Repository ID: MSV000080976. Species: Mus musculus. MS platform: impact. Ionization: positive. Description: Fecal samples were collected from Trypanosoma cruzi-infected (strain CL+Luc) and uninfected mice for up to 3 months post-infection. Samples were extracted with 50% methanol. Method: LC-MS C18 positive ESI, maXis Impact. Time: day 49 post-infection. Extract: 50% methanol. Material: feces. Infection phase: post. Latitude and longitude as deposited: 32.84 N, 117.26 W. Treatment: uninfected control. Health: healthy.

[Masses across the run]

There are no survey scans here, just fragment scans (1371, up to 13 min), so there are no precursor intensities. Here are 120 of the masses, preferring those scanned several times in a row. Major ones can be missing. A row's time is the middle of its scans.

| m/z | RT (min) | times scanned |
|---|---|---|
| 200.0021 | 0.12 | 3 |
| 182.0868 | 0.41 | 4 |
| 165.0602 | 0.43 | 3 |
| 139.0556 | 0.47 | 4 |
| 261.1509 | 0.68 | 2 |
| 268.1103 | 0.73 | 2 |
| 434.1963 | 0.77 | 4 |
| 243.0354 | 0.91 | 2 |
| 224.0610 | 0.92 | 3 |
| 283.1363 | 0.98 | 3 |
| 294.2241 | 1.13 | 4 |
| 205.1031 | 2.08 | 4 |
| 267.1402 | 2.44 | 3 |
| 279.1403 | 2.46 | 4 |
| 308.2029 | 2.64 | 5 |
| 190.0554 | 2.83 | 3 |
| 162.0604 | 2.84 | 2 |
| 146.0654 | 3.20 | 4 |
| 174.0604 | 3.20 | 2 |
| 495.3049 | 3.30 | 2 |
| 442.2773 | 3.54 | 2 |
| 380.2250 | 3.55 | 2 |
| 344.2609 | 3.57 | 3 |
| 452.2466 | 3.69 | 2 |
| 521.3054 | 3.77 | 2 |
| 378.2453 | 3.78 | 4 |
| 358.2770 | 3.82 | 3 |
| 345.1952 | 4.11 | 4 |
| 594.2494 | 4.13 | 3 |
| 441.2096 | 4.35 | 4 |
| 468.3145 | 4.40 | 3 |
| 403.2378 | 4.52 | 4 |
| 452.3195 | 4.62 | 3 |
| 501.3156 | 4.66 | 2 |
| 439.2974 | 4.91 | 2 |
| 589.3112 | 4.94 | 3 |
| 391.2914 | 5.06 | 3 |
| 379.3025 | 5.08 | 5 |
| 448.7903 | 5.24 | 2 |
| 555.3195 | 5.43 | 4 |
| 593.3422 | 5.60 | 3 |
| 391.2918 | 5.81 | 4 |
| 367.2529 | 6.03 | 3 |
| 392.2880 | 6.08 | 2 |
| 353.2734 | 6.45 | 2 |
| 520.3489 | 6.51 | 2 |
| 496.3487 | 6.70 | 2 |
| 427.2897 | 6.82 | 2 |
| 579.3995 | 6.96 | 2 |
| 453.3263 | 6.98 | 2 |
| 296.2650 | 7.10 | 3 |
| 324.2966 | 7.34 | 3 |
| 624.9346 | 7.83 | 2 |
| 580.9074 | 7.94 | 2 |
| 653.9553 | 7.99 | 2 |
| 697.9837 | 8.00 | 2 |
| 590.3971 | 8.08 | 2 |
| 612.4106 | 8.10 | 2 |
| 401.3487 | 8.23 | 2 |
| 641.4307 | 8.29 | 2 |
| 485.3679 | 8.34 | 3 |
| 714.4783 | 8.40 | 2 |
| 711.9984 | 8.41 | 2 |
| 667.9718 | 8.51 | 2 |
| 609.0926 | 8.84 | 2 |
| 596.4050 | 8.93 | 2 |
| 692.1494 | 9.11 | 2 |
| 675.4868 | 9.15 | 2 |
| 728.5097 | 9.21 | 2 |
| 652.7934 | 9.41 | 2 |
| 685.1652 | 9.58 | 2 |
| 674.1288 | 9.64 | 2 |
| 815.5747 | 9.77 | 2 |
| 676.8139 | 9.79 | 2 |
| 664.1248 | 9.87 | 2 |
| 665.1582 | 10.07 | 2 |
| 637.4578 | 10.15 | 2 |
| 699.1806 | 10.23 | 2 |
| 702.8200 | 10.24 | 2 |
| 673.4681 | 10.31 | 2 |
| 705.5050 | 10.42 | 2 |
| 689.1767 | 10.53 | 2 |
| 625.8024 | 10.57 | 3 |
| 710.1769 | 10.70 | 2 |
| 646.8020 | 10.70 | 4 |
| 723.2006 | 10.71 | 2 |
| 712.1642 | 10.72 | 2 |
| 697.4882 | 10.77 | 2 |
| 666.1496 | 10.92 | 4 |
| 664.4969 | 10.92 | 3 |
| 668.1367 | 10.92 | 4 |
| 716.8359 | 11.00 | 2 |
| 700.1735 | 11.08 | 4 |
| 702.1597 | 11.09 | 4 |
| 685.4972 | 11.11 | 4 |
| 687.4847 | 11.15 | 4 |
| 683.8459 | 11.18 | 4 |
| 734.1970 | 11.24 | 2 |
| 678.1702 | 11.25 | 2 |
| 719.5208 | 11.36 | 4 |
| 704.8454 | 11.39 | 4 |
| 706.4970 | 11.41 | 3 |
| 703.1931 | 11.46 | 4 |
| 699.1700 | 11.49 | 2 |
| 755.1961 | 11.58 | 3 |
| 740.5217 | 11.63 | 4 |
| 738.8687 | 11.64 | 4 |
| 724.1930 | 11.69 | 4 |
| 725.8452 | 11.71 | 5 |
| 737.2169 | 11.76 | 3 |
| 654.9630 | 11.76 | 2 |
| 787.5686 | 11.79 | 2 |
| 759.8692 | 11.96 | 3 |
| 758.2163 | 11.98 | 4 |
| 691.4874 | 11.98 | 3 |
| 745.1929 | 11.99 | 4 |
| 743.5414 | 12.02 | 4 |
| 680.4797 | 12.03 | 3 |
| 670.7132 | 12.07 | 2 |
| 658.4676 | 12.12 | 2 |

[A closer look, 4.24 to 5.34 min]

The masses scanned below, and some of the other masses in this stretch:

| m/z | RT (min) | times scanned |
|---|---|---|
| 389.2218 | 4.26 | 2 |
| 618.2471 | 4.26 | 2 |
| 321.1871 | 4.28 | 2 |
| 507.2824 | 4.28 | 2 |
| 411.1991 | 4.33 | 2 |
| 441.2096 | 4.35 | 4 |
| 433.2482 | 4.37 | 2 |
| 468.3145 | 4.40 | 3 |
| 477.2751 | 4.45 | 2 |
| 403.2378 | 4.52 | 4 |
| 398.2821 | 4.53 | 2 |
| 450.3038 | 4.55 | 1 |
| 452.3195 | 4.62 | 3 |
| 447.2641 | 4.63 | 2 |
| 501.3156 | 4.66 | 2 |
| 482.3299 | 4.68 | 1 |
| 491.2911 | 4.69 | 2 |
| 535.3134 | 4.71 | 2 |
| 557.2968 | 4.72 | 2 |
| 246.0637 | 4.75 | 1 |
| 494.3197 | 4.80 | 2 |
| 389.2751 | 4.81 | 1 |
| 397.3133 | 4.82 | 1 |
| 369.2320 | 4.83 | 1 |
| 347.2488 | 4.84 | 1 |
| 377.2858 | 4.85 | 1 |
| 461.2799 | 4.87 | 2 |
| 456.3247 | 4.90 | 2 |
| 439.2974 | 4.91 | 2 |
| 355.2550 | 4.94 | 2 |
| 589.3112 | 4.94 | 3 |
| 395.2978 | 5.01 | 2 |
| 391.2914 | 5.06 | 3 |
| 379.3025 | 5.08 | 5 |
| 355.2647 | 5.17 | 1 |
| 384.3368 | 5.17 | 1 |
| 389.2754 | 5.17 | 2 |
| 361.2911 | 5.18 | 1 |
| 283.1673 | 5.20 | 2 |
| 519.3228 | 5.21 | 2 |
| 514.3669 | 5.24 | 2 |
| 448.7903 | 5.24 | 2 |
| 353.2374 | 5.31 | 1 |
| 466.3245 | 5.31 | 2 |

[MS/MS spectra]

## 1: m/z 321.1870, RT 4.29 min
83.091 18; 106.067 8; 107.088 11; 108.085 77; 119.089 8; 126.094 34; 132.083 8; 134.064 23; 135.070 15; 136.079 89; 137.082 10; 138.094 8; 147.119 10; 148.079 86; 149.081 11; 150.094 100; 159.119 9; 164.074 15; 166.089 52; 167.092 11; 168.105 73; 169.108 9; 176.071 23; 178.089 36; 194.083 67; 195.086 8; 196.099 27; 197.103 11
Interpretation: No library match. No confident formula. By mass alone: 159.119 C12H15+.

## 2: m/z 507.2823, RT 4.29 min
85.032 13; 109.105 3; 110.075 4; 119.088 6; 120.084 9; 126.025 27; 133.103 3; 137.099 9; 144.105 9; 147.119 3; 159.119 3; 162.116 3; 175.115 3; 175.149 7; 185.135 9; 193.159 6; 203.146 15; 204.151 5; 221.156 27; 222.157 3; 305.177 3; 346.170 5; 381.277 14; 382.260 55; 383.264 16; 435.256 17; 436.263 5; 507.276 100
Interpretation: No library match. No confident formula. By mass alone: 159.119 C12H15+, 147.119 C11H15+.

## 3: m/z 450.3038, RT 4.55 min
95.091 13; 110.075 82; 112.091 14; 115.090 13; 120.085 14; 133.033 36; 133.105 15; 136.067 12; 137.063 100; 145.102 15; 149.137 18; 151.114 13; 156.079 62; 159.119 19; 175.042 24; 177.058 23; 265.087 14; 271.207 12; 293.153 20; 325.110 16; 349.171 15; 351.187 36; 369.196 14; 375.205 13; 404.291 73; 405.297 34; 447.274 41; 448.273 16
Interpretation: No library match. No confident formula. By mass alone: 159.119 C12H15+, 145.102 C11H13+.

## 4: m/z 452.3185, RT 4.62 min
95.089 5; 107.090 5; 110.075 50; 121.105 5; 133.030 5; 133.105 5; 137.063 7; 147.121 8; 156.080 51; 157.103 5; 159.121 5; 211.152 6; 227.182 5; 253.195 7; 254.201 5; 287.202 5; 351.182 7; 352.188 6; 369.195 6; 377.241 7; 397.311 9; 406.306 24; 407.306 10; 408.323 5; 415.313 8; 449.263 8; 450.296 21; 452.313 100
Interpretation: Ion formula probably C24H42N3O5+. A better scan would help confirm this. Confidence 0.57.
Assigned peaks: 452.313 = precursor; 408.323 = C23H42N3O3+; 406.306 = C23H40N3O3+; 397.311 = C22H41N2O4+; 352.188 = C17H26N3O5+; 287.202 = C19H27O2+; 253.195 = C14H25N2O2+; 227.182 = C17H23+; 157.103 = C12H13+; 156.080 = C11H10N+; 133.030 = C8H5O2+

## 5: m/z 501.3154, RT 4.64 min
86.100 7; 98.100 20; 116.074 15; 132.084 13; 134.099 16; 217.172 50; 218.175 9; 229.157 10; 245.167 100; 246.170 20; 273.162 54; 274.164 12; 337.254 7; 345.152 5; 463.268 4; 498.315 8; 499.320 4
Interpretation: Ion formula probably C21H41N8O6+. This spectrum alone may not be enough to confirm it. Confidence 0.63.
Assigned peaks: 345.152 = C12H21N6O6+; 273.162 = C16H21N2O2+; 245.167 = C15H21N2O+; 229.157 = C11H21N2O3+; 217.172 = C14H21N2+

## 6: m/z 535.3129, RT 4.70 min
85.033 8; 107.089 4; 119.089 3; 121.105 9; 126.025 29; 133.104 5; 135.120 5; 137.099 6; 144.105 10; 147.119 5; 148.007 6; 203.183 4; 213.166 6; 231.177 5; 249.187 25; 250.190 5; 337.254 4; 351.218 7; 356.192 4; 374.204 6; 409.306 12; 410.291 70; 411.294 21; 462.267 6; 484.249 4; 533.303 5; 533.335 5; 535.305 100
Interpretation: Ion formula probably C25H47N2O8S+. Confidence 0.64.
Assigned peaks: 535.305 = precursor; 410.291 = C23H40NO5+; 374.204 = C18H32NO5S+; 356.192 = C18H30NO4S+; 249.187 = C16H25O2+; 231.177 = C16H23O+; 213.166 = C16H21+; 203.183 = C12H27S+; 148.007 = C4H6NO3S+; 147.119 = C11H15+; 133.104 = C7H17S+; 119.089 = C6H15S+
Structure candidates for C25H46N2O8S [M+H]+, most likely first: C[N+](C)(C)CC(CC(=O)[O-])OC(=O)CCCCCCCC=CCCCCCC(=O)NCCS(=O)(=O)O (in silico) 22%; other 78%

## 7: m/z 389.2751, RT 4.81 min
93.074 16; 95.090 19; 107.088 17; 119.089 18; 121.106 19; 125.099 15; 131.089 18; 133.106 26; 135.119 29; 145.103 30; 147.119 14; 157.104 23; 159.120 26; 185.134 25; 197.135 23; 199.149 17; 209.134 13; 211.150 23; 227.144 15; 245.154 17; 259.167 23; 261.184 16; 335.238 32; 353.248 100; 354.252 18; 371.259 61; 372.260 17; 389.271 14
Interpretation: Likely formula C24H40O6 ([M+H-2H2O]+, ion C24H37O4+). Confidence 0.81. Class: Steroids and steroid derivatives.
Assigned peaks: 389.271 = precursor; 371.259 = C24H35O3+; 353.248 = C24H33O2+; 335.238 = C24H31O+; 261.184 = C17H25O2+; 245.154 = C16H21O2+; 227.144 = C16H19O+; 211.150 = C16H19+; 209.134 = C16H17+; 199.149 = C15H19+; 197.135 = C15H17+; 185.134 = C14H17+; 147.119 = C11H15+; 145.103 = C11H13+; 135.119 = C10H15+
Structure candidates, most likely first: 3beta,7alpha,12alpha-Trihydroxychol-5-en-24-oic Acid, CC(CCC(=O)O)C1CCC2C3C(O)C=C4CC(O)CCC4(C)C3CC(O)C12C as [M+H-H2O]+ 11%; CC(CCC(=O)O)C1CCC2C3C(O)C(O)C4CC(O)CCC4(C)C3CC(O)C12C as [M+H-2H2O]+ 5%; CC(CCC(=O)O)C1CCC2C3C(=O)C(O)C4CC(O)CCC4(C)C3CCC12C as [M+H-H2O]+ 4%; other 80%

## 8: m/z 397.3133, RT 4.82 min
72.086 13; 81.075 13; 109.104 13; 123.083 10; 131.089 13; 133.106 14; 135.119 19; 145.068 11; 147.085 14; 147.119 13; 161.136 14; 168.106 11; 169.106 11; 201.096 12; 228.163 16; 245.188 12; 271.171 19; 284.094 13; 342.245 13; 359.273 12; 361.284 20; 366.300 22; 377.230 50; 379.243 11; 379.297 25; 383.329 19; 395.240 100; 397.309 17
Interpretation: The ion is C27H41O2+. A better scan would help confirm this. Much of the strong signal is not assigned to this ion.

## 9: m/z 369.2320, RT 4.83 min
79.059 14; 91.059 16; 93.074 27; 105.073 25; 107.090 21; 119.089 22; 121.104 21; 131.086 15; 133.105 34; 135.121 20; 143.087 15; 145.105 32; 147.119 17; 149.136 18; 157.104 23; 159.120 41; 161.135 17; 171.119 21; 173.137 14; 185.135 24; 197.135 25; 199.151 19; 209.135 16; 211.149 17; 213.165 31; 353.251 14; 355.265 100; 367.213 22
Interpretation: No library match. No confident formula. By mass alone: 143.087 C11H11+, 131.086 C10H11+.

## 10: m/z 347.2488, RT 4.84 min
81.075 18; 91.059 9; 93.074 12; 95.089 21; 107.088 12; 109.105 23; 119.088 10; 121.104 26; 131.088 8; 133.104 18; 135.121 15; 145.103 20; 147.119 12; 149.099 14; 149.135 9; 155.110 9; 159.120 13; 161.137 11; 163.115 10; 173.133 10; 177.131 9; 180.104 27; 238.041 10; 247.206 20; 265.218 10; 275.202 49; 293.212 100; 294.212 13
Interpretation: Likely formula C18H34O6 ([M+H]+, ion C18H35O6+). Much of the strong signal is not assigned to this ion.

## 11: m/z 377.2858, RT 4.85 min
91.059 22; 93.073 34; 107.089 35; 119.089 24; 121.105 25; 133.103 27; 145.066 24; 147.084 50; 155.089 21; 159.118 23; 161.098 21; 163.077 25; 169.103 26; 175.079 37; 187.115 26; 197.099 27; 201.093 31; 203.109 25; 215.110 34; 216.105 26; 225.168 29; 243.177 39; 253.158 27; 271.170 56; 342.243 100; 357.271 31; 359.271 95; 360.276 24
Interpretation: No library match. No confident formula. By mass alone: 169.103 C13H13+, 159.118 C12H15+.

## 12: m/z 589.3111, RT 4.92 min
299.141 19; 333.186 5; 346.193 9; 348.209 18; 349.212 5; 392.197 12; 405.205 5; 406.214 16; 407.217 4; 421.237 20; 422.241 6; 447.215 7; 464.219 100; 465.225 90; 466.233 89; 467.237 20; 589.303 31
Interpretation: Likely formula C33H40N4O6 ([M+H]+, ion C33H41N4O6+). Confidence 0.87.
Assigned peaks: 589.303 = precursor; 466.233 = C26H32N3O5+; 464.219 = C26H30N3O5+; 447.215 = C28H31O5+; 406.214 = C24H28N3O3+; 392.197 = C23H26N3O3+; 348.209 = C22H26N3O+; 346.193 = C22H24N3O+; 299.141 = C17H19N2O3+
Structure candidates for C33H40N4O6 [M+H]+, most likely first: CC=C1C(=CC2=NC(=Cc3[nH]c(CC4NC(=O)C(CC)=C4C)c(C)c3CCC(=O)O)C(CCC(=O)O)=C2C)NC(=O)C1C (in silico) 13%; other 87%

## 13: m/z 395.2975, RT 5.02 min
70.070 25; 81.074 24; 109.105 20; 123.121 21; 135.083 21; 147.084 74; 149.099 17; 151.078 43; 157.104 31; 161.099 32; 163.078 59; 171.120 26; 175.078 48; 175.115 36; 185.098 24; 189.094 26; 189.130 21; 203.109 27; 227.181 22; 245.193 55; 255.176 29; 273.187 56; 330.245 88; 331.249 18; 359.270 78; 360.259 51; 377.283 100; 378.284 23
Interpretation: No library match. No confident formula. Mass differences fit H2O + NH3 to 360.259.

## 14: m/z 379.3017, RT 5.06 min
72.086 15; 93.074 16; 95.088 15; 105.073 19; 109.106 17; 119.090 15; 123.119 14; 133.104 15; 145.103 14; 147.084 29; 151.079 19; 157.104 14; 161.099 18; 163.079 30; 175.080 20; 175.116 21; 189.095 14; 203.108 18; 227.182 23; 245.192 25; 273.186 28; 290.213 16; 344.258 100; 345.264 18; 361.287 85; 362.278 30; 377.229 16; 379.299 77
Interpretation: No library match. No confident formula. Mass differences fit NH3 to 362.278. By mass alone: 145.103 C11H13+.

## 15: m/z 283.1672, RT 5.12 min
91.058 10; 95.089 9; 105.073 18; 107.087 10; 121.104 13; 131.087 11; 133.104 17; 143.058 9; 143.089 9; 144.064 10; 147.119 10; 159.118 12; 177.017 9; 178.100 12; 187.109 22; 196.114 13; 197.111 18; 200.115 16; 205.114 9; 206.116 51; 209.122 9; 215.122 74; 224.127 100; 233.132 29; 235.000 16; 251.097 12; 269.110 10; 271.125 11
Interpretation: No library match. No confident formula. By mass alone: 159.118 C12H15+, 107.087 C8H11+.

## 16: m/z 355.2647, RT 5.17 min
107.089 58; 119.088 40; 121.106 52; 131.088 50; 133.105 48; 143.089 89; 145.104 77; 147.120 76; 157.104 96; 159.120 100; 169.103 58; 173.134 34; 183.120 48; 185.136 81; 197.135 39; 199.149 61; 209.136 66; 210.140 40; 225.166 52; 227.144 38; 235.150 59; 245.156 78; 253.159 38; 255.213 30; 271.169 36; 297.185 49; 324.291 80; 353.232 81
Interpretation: The ion is C24H35O2+. Much of the strong signal is not assigned to this ion.

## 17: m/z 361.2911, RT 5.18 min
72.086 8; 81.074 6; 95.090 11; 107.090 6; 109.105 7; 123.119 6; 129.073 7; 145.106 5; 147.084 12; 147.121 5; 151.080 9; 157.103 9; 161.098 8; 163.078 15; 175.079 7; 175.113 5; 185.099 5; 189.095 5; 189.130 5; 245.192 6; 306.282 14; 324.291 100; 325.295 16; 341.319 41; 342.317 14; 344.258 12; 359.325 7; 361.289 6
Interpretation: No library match. No confident formula. By mass alone: 157.103 C12H13+, 123.119 C9H15+.

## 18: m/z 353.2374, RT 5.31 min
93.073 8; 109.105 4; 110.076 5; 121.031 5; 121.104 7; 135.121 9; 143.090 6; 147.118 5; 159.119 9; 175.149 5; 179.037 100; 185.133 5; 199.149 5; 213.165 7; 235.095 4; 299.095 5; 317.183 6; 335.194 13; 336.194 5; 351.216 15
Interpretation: Ion formula probably C20H33O5+. A better scan would help confirm this. Much of the strong signal is not assigned to this ion.

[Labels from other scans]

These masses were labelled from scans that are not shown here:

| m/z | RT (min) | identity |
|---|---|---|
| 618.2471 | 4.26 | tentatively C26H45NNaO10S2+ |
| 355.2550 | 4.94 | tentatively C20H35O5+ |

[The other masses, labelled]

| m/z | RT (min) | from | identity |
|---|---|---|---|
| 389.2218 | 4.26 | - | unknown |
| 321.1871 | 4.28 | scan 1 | unknown |
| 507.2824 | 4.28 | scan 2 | unknown |
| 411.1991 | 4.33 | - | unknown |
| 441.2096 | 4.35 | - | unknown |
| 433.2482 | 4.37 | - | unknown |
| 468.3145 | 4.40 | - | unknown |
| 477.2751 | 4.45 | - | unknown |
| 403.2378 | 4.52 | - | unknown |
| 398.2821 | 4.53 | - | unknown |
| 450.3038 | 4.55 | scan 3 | unknown |
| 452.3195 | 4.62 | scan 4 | tentatively C24H42N3O5+ |
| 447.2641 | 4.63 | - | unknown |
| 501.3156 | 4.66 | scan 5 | tentatively C21H41N8O6+ |
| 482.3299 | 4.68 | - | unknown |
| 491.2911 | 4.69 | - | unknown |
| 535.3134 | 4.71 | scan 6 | tentatively C25H47N2O8S+ |
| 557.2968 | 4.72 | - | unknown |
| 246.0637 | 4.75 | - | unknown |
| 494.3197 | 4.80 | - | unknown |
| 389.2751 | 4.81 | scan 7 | probably C24H40O6 [M+H-2H2O]+ |
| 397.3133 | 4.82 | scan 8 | probably C27H41O2+ (the spectrum may be mixed) |
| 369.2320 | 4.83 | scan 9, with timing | probably [M+Na]+ of the molecule that gives 347.2488 (C18H34O6) |
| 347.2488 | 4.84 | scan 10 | probably C18H34O6 [M+H]+ (the spectrum may be mixed) |
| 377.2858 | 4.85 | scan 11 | unknown |
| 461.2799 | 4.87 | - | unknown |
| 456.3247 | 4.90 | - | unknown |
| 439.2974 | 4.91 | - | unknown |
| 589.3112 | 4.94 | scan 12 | probably C33H40N4O6 [M+H]+ |
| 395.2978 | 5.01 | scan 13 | unknown |
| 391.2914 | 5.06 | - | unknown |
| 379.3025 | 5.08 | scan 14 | unknown |
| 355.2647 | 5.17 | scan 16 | probably C24H35O2+ (the spectrum may be mixed) |
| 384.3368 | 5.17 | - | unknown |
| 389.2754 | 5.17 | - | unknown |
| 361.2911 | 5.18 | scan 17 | unknown |
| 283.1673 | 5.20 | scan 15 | unknown |
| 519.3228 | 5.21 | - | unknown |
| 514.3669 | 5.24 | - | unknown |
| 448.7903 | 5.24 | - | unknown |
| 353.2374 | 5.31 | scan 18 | tentatively C20H33O5+ (the spectrum may be mixed) |
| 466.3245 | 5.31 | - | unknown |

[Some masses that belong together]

- At 4.84 min, 2 masses probably come from one molecule, C18H34O6: 347.2488 [M+H]+ and 369.2320 [M+Na]+.